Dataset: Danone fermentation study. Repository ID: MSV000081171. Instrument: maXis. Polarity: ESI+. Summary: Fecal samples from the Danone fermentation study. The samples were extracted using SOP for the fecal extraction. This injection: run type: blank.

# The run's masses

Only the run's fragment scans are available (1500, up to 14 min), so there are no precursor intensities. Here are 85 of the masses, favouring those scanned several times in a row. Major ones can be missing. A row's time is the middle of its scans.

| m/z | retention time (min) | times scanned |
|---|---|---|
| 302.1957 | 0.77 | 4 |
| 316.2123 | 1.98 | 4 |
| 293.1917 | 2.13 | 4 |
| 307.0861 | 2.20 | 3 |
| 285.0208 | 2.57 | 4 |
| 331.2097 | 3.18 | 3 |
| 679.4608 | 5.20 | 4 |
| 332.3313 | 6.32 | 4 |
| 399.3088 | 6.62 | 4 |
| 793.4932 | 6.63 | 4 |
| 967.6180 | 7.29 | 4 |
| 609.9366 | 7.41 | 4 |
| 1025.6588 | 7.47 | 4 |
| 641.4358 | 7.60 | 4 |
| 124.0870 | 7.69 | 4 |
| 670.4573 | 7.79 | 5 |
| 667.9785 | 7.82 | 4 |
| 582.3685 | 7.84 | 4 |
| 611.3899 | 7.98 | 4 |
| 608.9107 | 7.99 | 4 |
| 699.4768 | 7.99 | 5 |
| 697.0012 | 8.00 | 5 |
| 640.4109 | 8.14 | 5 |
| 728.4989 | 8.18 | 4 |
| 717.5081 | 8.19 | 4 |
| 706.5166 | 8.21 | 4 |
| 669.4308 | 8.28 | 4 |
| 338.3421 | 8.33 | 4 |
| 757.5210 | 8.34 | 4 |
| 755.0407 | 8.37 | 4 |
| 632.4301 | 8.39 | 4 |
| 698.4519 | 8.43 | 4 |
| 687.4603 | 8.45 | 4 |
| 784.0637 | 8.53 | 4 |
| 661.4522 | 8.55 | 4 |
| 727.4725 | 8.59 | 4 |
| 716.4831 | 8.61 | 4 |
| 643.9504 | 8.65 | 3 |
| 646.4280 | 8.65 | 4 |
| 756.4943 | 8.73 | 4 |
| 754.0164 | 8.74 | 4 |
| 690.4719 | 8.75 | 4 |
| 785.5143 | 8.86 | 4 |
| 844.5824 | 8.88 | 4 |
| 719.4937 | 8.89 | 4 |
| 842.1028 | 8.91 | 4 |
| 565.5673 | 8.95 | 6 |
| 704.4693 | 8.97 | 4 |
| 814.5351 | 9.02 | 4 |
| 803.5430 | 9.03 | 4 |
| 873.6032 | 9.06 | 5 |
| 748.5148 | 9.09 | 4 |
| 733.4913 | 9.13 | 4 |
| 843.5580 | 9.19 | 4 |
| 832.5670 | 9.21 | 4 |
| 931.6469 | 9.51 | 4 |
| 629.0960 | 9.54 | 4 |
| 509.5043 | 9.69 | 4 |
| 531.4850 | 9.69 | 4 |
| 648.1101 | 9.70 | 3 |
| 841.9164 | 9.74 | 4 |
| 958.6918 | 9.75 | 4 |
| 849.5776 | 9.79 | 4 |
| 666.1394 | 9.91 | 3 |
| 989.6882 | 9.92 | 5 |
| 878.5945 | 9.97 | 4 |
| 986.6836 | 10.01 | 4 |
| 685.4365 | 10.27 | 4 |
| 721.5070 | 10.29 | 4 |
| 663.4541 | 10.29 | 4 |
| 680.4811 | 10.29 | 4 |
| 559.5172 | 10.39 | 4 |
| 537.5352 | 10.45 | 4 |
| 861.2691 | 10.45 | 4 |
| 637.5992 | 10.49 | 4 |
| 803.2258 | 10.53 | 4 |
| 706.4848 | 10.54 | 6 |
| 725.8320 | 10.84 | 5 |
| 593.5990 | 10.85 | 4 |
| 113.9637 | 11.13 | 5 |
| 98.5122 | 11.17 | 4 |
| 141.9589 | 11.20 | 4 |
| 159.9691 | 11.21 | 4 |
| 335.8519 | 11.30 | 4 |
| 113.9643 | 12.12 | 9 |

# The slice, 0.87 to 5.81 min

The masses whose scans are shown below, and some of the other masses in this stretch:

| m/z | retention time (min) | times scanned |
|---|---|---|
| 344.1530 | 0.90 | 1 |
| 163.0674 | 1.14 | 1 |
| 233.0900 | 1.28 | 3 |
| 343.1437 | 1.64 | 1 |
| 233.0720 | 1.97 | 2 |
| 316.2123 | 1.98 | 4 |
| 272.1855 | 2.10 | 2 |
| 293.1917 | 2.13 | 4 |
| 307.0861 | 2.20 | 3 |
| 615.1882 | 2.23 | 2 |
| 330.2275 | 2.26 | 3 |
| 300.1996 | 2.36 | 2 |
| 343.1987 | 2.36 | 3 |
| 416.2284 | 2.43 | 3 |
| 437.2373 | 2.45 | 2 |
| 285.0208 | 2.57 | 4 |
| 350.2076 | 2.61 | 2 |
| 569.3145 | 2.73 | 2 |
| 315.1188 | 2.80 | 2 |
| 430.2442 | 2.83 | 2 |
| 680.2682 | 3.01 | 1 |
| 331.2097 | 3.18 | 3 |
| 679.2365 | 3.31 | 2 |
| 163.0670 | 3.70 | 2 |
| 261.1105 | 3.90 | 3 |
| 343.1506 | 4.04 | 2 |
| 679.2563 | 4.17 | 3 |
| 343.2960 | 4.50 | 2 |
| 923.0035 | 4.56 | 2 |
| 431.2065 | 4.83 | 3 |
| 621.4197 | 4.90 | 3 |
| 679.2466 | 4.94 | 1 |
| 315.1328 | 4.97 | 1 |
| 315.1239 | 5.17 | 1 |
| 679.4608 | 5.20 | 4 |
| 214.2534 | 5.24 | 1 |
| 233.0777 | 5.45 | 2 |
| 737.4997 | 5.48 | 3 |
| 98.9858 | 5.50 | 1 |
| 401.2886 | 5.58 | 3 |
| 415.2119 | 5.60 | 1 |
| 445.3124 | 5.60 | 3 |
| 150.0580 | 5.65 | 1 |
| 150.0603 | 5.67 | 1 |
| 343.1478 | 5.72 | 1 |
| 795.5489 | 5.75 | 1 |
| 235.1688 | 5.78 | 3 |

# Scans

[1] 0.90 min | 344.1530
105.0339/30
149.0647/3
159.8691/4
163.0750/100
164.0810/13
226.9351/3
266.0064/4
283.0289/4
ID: Formula candidates: C19H23ClN3O+, score 0.16.

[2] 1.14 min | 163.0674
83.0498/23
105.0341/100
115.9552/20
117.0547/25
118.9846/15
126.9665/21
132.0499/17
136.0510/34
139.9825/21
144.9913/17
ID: Unknown.

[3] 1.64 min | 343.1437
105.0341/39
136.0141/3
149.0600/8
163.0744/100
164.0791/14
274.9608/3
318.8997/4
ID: Formula candidates: C22H19N2O2+, score 0.36.

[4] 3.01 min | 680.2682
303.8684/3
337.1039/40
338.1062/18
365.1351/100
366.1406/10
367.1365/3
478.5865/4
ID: Formula candidates: C34H43NNaO12+, score 0.09.

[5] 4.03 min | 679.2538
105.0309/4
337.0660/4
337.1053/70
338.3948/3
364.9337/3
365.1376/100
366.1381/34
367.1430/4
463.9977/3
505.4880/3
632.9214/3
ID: Formula candidates: C26H44N2NaO17+, score 0.10.

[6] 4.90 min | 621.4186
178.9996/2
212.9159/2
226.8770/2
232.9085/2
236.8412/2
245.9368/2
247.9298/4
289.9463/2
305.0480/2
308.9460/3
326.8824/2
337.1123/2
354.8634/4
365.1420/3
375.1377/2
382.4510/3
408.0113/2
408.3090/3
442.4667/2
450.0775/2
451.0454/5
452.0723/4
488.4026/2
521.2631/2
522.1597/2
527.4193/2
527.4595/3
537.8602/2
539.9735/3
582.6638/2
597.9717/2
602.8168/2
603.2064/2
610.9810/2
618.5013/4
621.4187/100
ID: Tentative composition C30H62NaO11+. Another ion of the same compound would help confirm this.

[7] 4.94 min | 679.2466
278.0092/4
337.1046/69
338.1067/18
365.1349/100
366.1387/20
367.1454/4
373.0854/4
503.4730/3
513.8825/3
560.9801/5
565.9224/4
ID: Tentative composition C35H35N8O5S+. A better scan would help confirm this. Estimated probability 0.62.
Structure candidates for C35H34N8O5S [M+H]+, most likely first:
[C-]#[N+]C(=Cc1cc2c(s1)-c1ccc(N(C)CCOC(=O)NCc3ccc(COc4nc(N)nc5nc[nH]c45)cc3)cc1C2(C)C)C(=O)OC (14%)
COC(=O)C(C#N)=Cc1cc2c(s1)-c1ccc(N(C)CCOC(=O)NCc3ccc(COc4nc(N)nc5nc[nH]c45)cc3)cc1C2(C)C (7%)
something else (79%)

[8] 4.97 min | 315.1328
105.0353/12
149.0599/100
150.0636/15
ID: Formula candidates: C17H19N2O4+, score 0.31.

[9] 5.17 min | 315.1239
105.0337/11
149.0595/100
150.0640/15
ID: [M+H]+ of C18H18O5; best candidate, uncertain: Diethylene glycol dibenzoate, O=C(OCCOCCOC(=O)c1ccccc1)c1ccccc1. Estimated probability 0.62.
Peak formulas, by exact mass:
149.0595 C9H9O2+ loss of C9H10O3
105.0337 C7H5O+
Structure candidates for C18H18O5 [M+H]+, most likely first:
Diethylene glycol dibenzoate, O=C(OCCOCCOC(=O)c1ccccc1)c1ccccc1 (62%)
something else (38%)

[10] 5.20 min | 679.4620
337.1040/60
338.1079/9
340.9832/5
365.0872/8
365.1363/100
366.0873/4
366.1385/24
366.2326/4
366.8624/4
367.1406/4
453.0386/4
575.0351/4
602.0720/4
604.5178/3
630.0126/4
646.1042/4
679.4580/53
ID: Tentative composition C33H68NaO12+. Another ion of the same compound would help confirm this.

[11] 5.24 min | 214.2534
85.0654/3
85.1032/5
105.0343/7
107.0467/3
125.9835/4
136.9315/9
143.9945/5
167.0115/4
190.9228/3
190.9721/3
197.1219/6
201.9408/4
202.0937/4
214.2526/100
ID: The ion is C14H32N+. A better scan would help confirm this.

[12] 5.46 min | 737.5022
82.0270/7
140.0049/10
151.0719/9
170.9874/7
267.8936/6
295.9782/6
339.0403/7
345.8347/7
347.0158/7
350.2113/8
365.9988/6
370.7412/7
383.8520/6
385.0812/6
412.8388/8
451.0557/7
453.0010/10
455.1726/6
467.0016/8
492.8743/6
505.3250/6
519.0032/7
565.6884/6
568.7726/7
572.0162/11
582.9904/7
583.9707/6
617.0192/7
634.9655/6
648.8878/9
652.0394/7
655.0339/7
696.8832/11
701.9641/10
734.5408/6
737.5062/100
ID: The ion is C36H74NaO13+. Another ion of the same compound would help confirm this.

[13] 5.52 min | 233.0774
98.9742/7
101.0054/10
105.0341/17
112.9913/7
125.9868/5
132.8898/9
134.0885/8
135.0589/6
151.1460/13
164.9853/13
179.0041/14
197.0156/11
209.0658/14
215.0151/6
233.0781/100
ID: Tentative composition C11H14NaO4+. A better scan would help confirm this.

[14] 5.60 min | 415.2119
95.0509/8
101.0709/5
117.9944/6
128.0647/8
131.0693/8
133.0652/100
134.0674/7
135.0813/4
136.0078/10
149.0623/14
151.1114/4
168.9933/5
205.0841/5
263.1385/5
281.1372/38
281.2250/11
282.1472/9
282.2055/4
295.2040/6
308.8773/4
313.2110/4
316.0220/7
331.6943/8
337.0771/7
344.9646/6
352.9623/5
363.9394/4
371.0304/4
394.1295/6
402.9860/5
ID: Tentative composition C24H31O6+. Estimated probability 0.55.
Peak formulas, by exact mass:
295.2040 C21H27O+ loss of C3H4O5
281.2250 C21H29+ loss of C3H2O6
281.1372 C15H21O5+ loss of C9H10O
151.1114 C10H15O+
133.0652 C9H9O+
131.0693 C6H11O3+

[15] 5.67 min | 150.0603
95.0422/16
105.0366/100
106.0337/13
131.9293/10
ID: Tentative composition C7H10NaO2+. The selected precursor is its M+1 isotope peak.

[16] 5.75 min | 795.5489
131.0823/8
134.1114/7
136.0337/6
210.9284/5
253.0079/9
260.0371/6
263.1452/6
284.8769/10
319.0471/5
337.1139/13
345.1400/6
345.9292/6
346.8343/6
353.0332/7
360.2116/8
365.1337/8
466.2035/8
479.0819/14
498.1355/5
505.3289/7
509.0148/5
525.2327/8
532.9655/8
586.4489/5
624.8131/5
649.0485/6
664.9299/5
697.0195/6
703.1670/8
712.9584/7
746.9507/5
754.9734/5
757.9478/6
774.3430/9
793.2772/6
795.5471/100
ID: Tentative composition C39H80NaO14+. Another ion of the same compound would help confirm this.

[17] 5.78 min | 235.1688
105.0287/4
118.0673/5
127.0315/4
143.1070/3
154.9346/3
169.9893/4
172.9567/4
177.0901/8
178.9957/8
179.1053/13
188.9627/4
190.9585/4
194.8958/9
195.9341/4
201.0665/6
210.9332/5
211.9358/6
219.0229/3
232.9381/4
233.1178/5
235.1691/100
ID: The ion is C15H23O2+. A better scan would help confirm this.

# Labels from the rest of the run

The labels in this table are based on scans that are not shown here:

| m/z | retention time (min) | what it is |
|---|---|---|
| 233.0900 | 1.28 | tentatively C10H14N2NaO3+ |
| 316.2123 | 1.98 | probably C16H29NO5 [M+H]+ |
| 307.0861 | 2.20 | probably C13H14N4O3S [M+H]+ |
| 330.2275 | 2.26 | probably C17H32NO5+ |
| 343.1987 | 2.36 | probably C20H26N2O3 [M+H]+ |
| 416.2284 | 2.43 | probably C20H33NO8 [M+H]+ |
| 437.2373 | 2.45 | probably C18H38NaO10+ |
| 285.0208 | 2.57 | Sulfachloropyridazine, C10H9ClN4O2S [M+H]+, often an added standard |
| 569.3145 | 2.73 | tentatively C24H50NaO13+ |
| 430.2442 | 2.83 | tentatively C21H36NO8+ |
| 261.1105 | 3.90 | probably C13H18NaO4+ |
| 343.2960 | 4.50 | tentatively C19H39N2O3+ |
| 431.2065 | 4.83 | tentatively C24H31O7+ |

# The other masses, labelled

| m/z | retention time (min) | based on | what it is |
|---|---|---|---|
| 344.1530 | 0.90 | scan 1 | unknown |
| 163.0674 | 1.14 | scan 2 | unknown |
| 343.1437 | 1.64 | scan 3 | unknown |
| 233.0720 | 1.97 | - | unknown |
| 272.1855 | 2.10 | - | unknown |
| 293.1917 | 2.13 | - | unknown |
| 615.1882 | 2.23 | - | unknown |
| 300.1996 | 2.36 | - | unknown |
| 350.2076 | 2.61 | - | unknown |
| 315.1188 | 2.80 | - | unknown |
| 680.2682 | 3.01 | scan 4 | unknown |
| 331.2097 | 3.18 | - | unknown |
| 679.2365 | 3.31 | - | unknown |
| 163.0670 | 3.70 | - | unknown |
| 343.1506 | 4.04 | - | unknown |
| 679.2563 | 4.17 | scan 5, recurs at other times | unknown (perhaps background, or a peak's tail) |
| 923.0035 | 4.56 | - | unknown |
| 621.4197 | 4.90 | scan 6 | tentatively C30H62NaO11+ |
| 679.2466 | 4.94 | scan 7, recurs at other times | tentatively C35H35N8O5S+ (perhaps background, or a peak's tail) |
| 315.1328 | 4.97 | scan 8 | unknown |
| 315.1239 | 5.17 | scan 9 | tentatively Diethylene glycol dibenzoate, C18H18O5 [M+H]+, usually a lab contaminant |
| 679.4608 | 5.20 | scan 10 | tentatively C33H68NaO12+ |
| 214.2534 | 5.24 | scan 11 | probably C14H32N+ |
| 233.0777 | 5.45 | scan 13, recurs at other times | tentatively C11H14NaO4+ (perhaps background, or a peak's tail) |
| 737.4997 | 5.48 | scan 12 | probably C36H74NaO13+ |
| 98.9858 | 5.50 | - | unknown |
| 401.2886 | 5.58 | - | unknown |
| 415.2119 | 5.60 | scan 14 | tentatively C24H31O6+ |
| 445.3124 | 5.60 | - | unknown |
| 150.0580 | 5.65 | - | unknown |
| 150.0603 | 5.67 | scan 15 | perhaps an isotope peak of C7H10NaO2+ |
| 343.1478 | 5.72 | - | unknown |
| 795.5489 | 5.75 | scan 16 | tentatively C39H80NaO14+ |
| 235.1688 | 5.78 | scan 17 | probably C15H23O2+ |